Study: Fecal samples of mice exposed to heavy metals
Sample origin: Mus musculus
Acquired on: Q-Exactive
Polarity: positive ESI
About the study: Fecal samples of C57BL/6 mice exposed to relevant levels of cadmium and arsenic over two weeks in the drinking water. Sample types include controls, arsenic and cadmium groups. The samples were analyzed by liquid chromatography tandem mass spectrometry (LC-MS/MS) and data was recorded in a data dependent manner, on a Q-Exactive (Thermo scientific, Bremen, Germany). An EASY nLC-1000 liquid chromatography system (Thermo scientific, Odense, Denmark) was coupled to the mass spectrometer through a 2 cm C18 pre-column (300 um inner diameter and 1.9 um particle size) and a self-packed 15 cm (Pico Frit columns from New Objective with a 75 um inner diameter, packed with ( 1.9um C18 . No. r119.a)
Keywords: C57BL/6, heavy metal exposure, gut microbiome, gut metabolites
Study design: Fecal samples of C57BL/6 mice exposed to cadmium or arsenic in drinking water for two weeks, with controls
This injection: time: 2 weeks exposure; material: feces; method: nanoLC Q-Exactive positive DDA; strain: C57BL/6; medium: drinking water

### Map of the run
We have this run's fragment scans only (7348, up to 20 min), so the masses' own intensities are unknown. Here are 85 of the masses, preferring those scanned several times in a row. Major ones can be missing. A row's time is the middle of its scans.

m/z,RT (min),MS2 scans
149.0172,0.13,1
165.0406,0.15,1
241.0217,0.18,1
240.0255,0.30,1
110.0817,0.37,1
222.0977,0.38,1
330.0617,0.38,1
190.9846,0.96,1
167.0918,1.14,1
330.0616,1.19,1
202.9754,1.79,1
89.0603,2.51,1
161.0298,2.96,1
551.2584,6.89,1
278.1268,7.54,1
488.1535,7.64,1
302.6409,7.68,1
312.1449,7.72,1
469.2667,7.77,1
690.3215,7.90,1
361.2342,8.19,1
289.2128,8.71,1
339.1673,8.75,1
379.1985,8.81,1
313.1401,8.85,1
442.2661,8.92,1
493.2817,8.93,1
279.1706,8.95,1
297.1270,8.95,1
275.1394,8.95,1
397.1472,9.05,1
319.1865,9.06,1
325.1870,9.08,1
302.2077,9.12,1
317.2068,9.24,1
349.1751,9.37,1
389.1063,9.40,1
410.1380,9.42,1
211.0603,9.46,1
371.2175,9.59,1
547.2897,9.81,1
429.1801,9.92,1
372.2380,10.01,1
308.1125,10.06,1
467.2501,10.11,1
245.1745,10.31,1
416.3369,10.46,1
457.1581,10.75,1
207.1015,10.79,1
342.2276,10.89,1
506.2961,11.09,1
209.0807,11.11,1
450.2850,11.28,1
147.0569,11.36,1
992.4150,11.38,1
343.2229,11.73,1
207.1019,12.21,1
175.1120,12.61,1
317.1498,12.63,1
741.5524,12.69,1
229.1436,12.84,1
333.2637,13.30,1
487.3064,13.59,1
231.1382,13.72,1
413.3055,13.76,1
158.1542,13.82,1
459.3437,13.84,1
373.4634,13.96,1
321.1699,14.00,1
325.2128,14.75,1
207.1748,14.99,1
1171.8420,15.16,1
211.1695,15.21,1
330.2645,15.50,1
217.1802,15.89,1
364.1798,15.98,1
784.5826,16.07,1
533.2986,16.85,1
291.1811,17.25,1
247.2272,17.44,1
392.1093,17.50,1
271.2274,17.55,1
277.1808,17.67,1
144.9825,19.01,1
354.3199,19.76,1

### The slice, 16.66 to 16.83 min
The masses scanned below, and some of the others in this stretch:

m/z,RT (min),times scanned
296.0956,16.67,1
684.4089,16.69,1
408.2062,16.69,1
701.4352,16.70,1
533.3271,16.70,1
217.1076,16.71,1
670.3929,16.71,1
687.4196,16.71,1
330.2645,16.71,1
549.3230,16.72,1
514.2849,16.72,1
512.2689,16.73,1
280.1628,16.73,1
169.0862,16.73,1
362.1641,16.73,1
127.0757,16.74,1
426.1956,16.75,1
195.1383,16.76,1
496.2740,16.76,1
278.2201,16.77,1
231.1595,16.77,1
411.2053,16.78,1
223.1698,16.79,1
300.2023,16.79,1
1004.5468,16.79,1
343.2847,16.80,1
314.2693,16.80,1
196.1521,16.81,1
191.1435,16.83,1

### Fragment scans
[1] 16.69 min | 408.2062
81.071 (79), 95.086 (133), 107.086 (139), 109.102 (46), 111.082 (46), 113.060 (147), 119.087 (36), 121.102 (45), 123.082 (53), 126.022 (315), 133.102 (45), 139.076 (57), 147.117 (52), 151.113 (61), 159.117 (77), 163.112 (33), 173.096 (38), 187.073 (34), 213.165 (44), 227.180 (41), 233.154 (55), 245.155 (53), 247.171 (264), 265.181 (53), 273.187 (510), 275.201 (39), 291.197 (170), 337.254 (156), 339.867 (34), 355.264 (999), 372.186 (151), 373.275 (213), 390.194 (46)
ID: Losses from the precursor: 2 H2O to 372.186. By mass alone: 159.117 C12H15+, 151.113 C10H15O+, 147.117 C11H15+, 123.082 C8H11O+, 113.060 C6H9O2+, 107.086 C8H11+, 95.086 C7H11+, 81.071 C6H9+.

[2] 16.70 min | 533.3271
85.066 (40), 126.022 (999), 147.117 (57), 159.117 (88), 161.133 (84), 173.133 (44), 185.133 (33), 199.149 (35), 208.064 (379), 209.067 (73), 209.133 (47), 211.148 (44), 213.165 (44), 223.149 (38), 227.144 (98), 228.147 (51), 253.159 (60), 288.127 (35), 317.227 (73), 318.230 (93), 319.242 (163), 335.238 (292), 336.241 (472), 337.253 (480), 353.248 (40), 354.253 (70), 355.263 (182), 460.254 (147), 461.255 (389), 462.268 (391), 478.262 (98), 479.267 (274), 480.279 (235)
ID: Ion C26H49N2O7S+, likely [M+NH4]+ of C26H45NO7S; structure open. Confidence 0.98. Class: Steroids and steroid derivatives.
Chance of each structure for C26H45NO7S [M+NH4]+: taurohyocholic acid, CC(CCC(=O)NCCS(=O)(=O)O)C1CCC2C3C(O)C(O)C4CC(O)CCC4(C)C3CCC12C 0.29; CC(CCC(=O)NCCS(=O)(=O)O)C1CCC2C3(O)CCC4CC(O)CCC4(C)C3CC(O)C12C 0.12; CC(CCC(=O)NCCS(=O)(=O)O)C1CCC2(O)C3C(O)CC4CC(O)CCC4(C)C3CCC12C 0.06; CC(CCC(=O)NCCS(=O)(=O)O)C1CCC2C3C(O)CC4CC(O)CCC4(C)C3(O)CCC12C 0.05; none of these 0.48
Peaks: m/z 85.066 C5H9O+; m/z 126.022 C2H8NO3S+; m/z 147.117 C11H15+; m/z 159.117 C12H15+; m/z 161.133 C12H17+; m/z 173.133 C13H17+; m/z 208.064 C7H14NO4S+; m/z 211.148 C16H19+; m/z 213.165 C16H21+; m/z 227.144 C16H19O+; m/z 317.227 C16H33N2O2S+; m/z 318.230 C16H32NO5+; m/z 336.241 C16H34NO6+; m/z 355.263 C24H35O2+; m/z 462.268 C26H40NO4S+; m/z 480.279 C26H42NO5S+ (loss of 2 H2O + NH3)

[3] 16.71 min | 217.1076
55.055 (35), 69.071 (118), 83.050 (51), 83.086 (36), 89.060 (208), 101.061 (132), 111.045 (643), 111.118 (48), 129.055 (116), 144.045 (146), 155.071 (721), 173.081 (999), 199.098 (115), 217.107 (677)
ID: [M+H]+ of C10H16O5; best candidate, uncertain: Lactone G (AA-DEG), O=C1CCCCC(=O)OCCOCCO1. Confidence 0.66.
Chance of each structure: Lactone G (AA-DEG), O=C1CCCCC(=O)OCCOCCO1 as [M+H]+ 0.66; bis(2-hydroxyethyl) hexanedioate, O=C(CCCCC(=O)OCCO)OCCO as [M+H-H2O]+ 0.07; 6-[2-(2-hydroxyethoxy)ethoxy]-6-oxohexanoic acid, O=C(O)CCCCC(=O)OCCOCCO as [M+H-H2O]+ 0.06; none of these 0.21
Peaks: m/z 69.071 C5H9+; m/z 83.050 C5H7O+; m/z 89.060 C4H9O2+; m/z 101.061 C5H9O2+; m/z 111.045 C6H7O2+; m/z 111.118 C8H15+; m/z 129.055 C6H9O3+ (loss of C4H8O2); m/z 155.071 C8H11O3+ (loss of C2H6O2); m/z 173.081 C8H13O4+ (loss of C2H4O); m/z 199.098 C10H15O4+ (loss of H2O); m/z 217.107 C10H17O5+ (precursor)

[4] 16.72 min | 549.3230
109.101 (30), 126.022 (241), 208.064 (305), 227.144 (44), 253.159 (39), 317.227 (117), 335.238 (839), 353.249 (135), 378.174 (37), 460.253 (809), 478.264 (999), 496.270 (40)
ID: Ion formula probably C26H49N2O8S+. Another ion of the same compound would help confirm this. Confidence 0.72.
Peaks: m/z 126.022 C2H8NO3S+; m/z 208.064 C7H14NO4S+; m/z 227.144 C16H19O+; m/z 317.227 C16H33N2O2S+; m/z 460.253 C26H38NO4S+; m/z 478.264 C26H40NO5S+

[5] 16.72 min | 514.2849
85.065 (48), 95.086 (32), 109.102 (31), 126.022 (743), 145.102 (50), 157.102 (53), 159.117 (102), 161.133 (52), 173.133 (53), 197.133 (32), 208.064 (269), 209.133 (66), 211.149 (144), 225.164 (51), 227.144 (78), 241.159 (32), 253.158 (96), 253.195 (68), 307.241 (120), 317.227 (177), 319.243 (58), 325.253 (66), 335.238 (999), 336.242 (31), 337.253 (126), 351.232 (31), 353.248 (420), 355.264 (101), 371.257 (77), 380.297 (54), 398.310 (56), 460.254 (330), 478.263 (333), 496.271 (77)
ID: [M+H]+ of C26H43NO7S; best candidate, uncertain: 7-oxo-taurodeoxycholate, CC(CCC(=O)NCCS(=O)(=O)O)C1CCC2C3C(=O)CC4CC(O)CCC4(C)C3CC(O)C12C. Confidence 0.52. Class: Steroids and steroid derivatives.
Chance of each structure for C26H43NO7S [M+H]+: 7-oxo-taurodeoxycholate, CC(CCC(=O)NCCS(=O)(=O)O)C1CCC2C3C(=O)CC4CC(O)CCC4(C)C3CC(O)C12C 0.52; none of these 0.48
Peaks: m/z 85.065 C5H9O+; m/z 126.022 C2H8NO3S+; m/z 145.102 C11H13+; m/z 157.102 C12H13+; m/z 159.117 C12H15+; m/z 161.133 C12H17+; m/z 173.133 C13H17+; m/z 208.064 C7H14NO4S+; m/z 209.133 C16H17+; m/z 211.149 C16H19+; m/z 225.164 C17H21+; m/z 227.144 C16H19O+; m/z 253.158 C18H21O+; m/z 253.195 C19H25+; m/z 317.227 C24H29+; m/z 319.243 C24H31+; m/z 325.253 C23H33O+; m/z 335.238 C24H31O+; m/z 337.253 C24H33O+; m/z 353.248 C24H33O2+; m/z 355.264 C24H35O2+; m/z 398.310 C23H44NO2S+; m/z 460.254 C26H38NO4S+ (loss of 3 H2O); m/z 478.263 C26H40NO5S+ (loss of 2 H2O)

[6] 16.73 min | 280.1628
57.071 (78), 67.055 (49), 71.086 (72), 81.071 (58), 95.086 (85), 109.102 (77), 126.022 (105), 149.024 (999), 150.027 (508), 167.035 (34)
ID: Tentatively Butyl isobutyl phthalate, CCCCOC(=O)c1ccccc1C(=O)OCC(C)C or a related isomer (C16H22O4, [M+H]+). Confidence 0.51. Class: Benzene and substituted derivatives. The selected precursor is its M+1 isotope peak.

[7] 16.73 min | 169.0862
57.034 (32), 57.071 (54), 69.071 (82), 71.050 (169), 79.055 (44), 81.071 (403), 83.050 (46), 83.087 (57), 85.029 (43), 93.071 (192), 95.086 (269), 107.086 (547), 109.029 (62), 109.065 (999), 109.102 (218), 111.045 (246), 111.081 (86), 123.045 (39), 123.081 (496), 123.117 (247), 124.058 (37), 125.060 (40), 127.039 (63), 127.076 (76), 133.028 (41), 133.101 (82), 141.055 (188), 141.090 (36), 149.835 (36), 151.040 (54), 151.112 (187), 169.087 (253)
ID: Ion C9H13O3+, likely [M+H]+ of C9H12O3; structure open. Confidence 0.77.
Peaks: m/z 57.071 C4H9+; m/z 69.071 C5H9+; m/z 71.050 C4H7O+ (loss of C5H6O2); m/z 79.055 C6H7+ (loss of C3H6O3); m/z 81.071 C6H9+ (loss of C3H4O3); m/z 83.050 C5H7O+ (loss of C4H6O2); m/z 83.087 C6H11+ (loss of C3H2O3); m/z 85.029 C4H5O2+ (loss of C5H8O); m/z 93.071 C7H9+ (loss of C2H4O3); m/z 95.086 C7H11+ (loss of C2H2O3); m/z 107.086 C8H11+ (loss of CH2O3); m/z 109.029 C6H5O2+ (loss of C3H8O); m/z 109.065 C7H9O+ (loss of C2H4O2); m/z 111.045 C6H7O2+ (loss of C3H6O); m/z 111.081 C7H11O+ (loss of C2H2O2); m/z 123.081 C8H11O+ (loss of CH2O2); m/z 125.060 C7H9O2+ (loss of C2H4O); m/z 127.039 C6H7O3+ (loss of C3H6); m/z 127.076 C7H11O2+ (loss of C2H2O); m/z 141.055 C7H9O3+ (loss of C2H4); m/z 169.087 C9H13O3+ (precursor)

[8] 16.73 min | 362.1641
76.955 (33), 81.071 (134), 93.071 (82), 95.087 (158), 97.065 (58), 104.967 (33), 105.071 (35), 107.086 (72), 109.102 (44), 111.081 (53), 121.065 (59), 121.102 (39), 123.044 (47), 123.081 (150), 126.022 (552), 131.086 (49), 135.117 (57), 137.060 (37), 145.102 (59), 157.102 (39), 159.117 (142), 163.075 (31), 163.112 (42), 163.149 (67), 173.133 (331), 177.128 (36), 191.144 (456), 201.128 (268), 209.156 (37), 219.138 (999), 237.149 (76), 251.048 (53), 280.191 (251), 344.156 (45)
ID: Ion C16H28NO6S+, likely [M+H]+ of C16H27NO6S; structure open. Confidence 0.71.
Peaks: m/z 81.071 C6H9+; m/z 93.071 C7H9+; m/z 95.087 C7H11+; m/z 97.065 C6H9O+; m/z 107.086 C8H11+; m/z 109.102 C8H13+; m/z 111.081 C7H11O+; m/z 121.065 C8H9O+; m/z 123.044 C7H7O2+; m/z 123.081 C8H11O+; m/z 126.022 C2H8NO3S+; m/z 131.086 C10H11+; m/z 135.117 C10H15+; m/z 145.102 C11H13+; m/z 159.117 C12H15+; m/z 163.112 C11H15O+; m/z 163.149 C12H19+; m/z 173.133 C13H17+; m/z 191.144 C13H19O+; m/z 201.128 C14H17O+; m/z 219.138 C14H19O2+; m/z 237.149 C14H21O3+; m/z 280.191 C16H26NO3+ (loss of H2O3S); m/z 344.156 C16H26NO5S+ (loss of H2O)

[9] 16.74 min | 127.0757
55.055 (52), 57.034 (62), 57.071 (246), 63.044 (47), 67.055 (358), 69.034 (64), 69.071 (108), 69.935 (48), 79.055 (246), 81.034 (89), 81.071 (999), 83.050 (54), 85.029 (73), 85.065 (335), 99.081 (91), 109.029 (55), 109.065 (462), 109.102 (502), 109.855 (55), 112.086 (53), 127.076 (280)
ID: Ion C7H11O2+, likely [M+H]+ of C7H10O2; structure open. Confidence 0.83.
Chance of each structure for C7H10O2 [M+H]+: 5-methylhex-4-ene-2,3-dione, CC(=O)C(=O)C=C(C)C 0.09; 2-oxohept-3-enal, CCCC=CC(=O)C=O 0.06; CC1CC(C)C(=O)C1=O 0.06; 2-methylhex-2-enedial, CC(C=O)=CCCC=O 0.05; none of these 0.74
Peaks: m/z 55.055 C4H7+ (loss of C3H4O2); m/z 57.034 C3H5O+ (loss of C4H6O); m/z 57.071 C4H9+ (loss of C3H2O2); m/z 63.044 C2H7O2+ (loss of C5H4); m/z 67.055 C5H7+ (loss of C2H4O2); m/z 69.034 C4H5O+ (loss of C3H6O); m/z 69.071 C5H9+ (loss of C2H2O2); m/z 79.055 C6H7+ (loss of CH4O2); m/z 81.034 C5H5O+ (loss of C2H6O); m/z 81.071 C6H9+ (loss of CH2O2); m/z 83.050 C5H7O+ (loss of C2H4O); m/z 85.029 C4H5O2+ (loss of C3H6); m/z 85.065 C5H9O+ (loss of C2H2O); m/z 99.081 C6H11O+ (loss of CO); m/z 109.065 C7H9O+ (loss of H2O); m/z 127.076 C7H11O2+ (precursor)

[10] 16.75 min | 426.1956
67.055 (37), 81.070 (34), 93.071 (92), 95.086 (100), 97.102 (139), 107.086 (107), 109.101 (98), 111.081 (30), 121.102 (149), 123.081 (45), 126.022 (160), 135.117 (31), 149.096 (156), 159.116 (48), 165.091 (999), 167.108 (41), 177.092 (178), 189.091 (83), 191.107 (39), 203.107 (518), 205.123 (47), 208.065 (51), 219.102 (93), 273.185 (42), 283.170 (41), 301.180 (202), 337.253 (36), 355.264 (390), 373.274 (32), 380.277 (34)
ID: Ion C21H32NO6S+, likely [M+H]+ of C21H31NO6S; structure open. Confidence 0.79.
Peaks: m/z 93.071 C7H9+; m/z 95.086 C7H11+; m/z 97.102 C7H13+; m/z 107.086 C8H11+; m/z 109.101 C8H13+; m/z 121.102 C9H13+; m/z 123.081 C8H11O+; m/z 126.022 C2H8NO3S+; m/z 149.096 C10H13O+; m/z 165.091 C10H13O2+; m/z 167.108 C10H15O2+; m/z 177.092 C11H13O2+; m/z 189.091 C12H13O2+; m/z 203.107 C13H15O2+; m/z 205.123 C13H17O2+; m/z 208.065 C7H14NO4S+; m/z 219.102 C13H15O3+; m/z 273.185 C18H25O2+; m/z 283.170 C19H23O2+; m/z 301.180 C19H25O3+

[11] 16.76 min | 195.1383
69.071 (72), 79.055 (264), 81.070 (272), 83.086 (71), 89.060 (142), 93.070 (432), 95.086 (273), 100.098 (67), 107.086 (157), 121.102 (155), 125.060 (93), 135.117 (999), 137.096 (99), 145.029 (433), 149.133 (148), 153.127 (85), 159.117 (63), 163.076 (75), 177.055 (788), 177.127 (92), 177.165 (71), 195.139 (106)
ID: Ion C12H19O2+, likely [M+H]+ of C12H18O2; structure open. Confidence 0.78.
Chance of each structure for C12H18O2 [M+H]+: C=C(C)C1CC=C(C)C(OC(C)=O)C1 0.35; Myrtenyl acetate, CC(=O)OCC1=CCC2CC1C2(C)C 0.05; none of these 0.60
Peaks: m/z 69.071 C5H9+; m/z 79.055 C6H7+; m/z 81.070 C6H9+; m/z 83.086 C6H11+; m/z 93.070 C7H9+; m/z 95.086 C7H11+; m/z 107.086 C8H11+ (loss of C4H8O2); m/z 121.102 C9H13+ (loss of C3H6O2); m/z 125.060 C7H9O2+ (loss of C5H10); m/z 135.117 C10H15+ (loss of C2H4O2); m/z 137.096 C9H13O+ (loss of C3H6O); m/z 149.133 C11H17+ (loss of CH2O2); m/z 153.127 C10H17O+ (loss of C2H2O); m/z 159.117 C12H15+ (loss of 2 H2O); m/z 177.127 C12H17O+ (loss of H2O); m/z 195.139 C12H19O2+ (precursor)

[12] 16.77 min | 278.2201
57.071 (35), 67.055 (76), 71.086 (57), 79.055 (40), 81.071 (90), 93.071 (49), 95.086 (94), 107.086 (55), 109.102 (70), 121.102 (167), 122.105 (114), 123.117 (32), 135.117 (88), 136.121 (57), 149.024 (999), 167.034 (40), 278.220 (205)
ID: Ion formula probably C18H29O2+. The selected precursor is its M+1 isotope peak.

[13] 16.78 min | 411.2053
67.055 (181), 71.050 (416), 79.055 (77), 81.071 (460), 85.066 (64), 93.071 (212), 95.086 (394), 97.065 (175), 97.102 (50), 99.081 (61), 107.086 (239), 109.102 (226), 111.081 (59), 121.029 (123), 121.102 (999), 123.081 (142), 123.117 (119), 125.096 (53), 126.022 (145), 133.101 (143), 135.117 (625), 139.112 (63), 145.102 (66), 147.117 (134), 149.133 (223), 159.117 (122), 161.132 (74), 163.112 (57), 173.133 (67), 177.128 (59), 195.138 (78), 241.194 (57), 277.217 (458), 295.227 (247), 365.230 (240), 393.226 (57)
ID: By mass alone: 173.133 C13H17+, 159.117 C12H15+, 149.133 C11H17+, 147.117 C11H15+, 145.102 C11H13+, 135.117 C10H15+, 133.101 C10H13+, 123.117 C9H15+, 123.081 C8H11O+, 121.102 C9H13+, 111.081 C7H11O+, 109.102 C8H13+, 107.086 C8H11+, 97.065 C6H9O+, 95.086 C7H11+, 93.071 C7H9+, 85.066 C5H9O+, 81.071 C6H9+, 79.055 C6H7+, 71.050 C4H7O+, 67.055 C5H7+.

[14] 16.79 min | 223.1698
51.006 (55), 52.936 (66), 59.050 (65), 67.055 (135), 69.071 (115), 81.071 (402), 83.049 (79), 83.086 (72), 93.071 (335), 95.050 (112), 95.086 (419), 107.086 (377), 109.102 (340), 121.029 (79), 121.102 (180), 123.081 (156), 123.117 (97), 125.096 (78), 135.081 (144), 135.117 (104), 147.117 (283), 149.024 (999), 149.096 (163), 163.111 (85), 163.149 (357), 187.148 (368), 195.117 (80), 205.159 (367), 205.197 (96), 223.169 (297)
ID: The ion is C14H23O2+. Confidence 1.00.
Peaks: m/z 59.050 C3H7O+; m/z 67.055 C5H7+; m/z 69.071 C5H9+; m/z 81.071 C6H9+; m/z 83.049 C5H7O+; m/z 83.086 C6H11+; m/z 93.071 C7H9+; m/z 95.050 C6H7O+; m/z 95.086 C7H11+; m/z 107.086 C8H11+; m/z 109.102 C8H13+; m/z 121.102 C9H13+; m/z 123.081 C8H11O+; m/z 123.117 C9H15+; m/z 125.096 C8H13O+ (loss of C6H10O); m/z 135.081 C9H11O+ (loss of C5H12O); m/z 135.117 C10H15+ (loss of C4H8O2); m/z 147.117 C11H15+ (loss of C3H8O2); m/z 149.096 C10H13O+ (loss of C4H10O); m/z 163.149 C12H19+ (loss of C2H4O2); m/z 187.148 C14H19+ (loss of 2 H2O); m/z 205.159 C14H21O+ (loss of H2O); m/z 223.169 C14H23O2+ (precursor)

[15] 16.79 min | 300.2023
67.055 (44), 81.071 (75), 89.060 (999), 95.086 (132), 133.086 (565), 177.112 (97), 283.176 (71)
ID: [M+NH4]+ of C12H26O7, probably Hexaethylene glycol, OCCOCCOCCOCCOCCOCCO. Confidence 0.90. Class: Organooxygen compounds.
Chance of each structure for C12H26O7 [M+NH4]+: Hexaethylene glycol, OCCOCCOCCOCCOCCOCCO 0.90; none of these 0.10
Peaks: m/z 67.055 C5H7+; m/z 81.071 C6H9+; m/z 89.060 C4H9O2+ from *CCOCCO; m/z 95.086 C7H11+; m/z 133.086 C6H13O3+ from *CCOCCOCCO; m/z 283.176 C12H27O7+ (loss of NH3)

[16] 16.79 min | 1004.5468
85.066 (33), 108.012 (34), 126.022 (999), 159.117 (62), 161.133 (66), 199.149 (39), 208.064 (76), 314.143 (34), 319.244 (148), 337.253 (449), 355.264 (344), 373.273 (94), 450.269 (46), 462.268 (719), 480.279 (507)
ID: By mass alone: 161.133 C12H17+, 159.117 C12H15+.

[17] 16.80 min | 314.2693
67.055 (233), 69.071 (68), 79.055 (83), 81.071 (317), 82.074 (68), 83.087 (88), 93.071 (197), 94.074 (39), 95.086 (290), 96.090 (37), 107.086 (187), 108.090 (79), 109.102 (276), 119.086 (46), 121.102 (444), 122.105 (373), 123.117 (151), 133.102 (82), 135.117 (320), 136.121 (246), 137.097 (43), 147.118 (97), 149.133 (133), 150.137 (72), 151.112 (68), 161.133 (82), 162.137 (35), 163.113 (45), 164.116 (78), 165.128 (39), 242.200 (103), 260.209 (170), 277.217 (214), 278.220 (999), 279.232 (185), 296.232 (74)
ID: Ion C18H36NO3+, likely [M+NH4]+ of C18H32O3; structure open. Confidence 0.77.
Peaks: m/z 67.055 C5H7+; m/z 69.071 C5H9+; m/z 79.055 C6H7+; m/z 81.071 C6H9+; m/z 83.087 C6H11+; m/z 93.071 C7H9+; m/z 95.086 C7H11+; m/z 107.086 C8H11+; m/z 109.102 C8H13+; m/z 119.086 C9H11+; m/z 121.102 C9H13+; m/z 123.117 C9H15+; m/z 133.102 C10H13+; m/z 135.117 C10H15+; m/z 137.097 C9H13O+; m/z 147.118 C11H15+; m/z 149.133 C11H17+; m/z 151.112 C10H15O+; m/z 161.133 C12H17+; m/z 163.113 C11H15O+; m/z 279.232 C18H31O2+ (loss of H2O + NH3)

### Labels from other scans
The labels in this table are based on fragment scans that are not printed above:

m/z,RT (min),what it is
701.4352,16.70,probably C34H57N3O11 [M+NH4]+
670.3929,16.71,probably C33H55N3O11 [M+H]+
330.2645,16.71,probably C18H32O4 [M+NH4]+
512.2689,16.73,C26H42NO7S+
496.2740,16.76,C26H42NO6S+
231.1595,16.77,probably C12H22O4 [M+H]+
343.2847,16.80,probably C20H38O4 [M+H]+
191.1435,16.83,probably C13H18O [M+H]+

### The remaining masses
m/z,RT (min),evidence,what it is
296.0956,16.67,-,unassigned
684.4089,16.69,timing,probably [M+H]+ of the molecule that gives 701.4352 (C34H57N3O11)
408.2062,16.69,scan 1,unassigned
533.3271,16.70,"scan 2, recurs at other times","probably C26H45NO7S [M+NH4]+ (perhaps background, or a peak's tail)"
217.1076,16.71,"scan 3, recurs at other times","tentatively Lactone G (AA-DEG), C10H16O5 [M+H]+, usually a lab contaminant (perhaps background, or a peak's tail)"
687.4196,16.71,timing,probably [M+NH4]+ of the molecule that gives 670.3929 (C33H55N3O11)
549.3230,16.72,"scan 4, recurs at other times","tentatively C26H49N2O8S+ (perhaps background, or a peak's tail)"
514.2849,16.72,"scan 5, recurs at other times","tentatively 7-oxo-taurodeoxycholate, C26H43NO7S [M+H]+ (perhaps background, or a peak's tail)"
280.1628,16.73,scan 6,perhaps an isotope peak of C16H23O4+
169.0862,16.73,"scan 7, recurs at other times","probably C9H12O3 [M+H]+ (perhaps background, or a peak's tail)"
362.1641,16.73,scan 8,probably C16H27NO6S [M+H]+
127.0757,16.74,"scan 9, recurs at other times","probably C7H10O2 [M+H]+ (perhaps background, or a peak's tail)"
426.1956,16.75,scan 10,probably C21H31NO6S [M+H]+
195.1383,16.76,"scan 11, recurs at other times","probably C12H18O2 [M+H]+ (perhaps background, or a peak's tail)"
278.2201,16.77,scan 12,perhaps an isotope peak of C18H29O2+
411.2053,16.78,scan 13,unassigned
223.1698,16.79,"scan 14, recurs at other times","C14H23O2+ (perhaps background, or a peak's tail)"
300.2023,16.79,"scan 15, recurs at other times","likely Hexaethylene glycol, C12H26O7 [M+NH4]+, usually a lab contaminant (perhaps background, or a peak's tail)"
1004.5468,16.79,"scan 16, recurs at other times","unassigned (perhaps background, or a peak's tail)"
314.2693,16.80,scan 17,probably C18H32O3 [M+NH4]+
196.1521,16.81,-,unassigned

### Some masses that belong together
- At 16.70 min, 2 masses probably come from one molecule, C34H57N3O11: 701.4352 [M+NH4]+ and 684.4089 [M+H]+.
- At 16.71 min, 2 masses probably come from one molecule, C33H55N3O11: 670.3929 [M+H]+ and 687.4196 [M+NH4]+.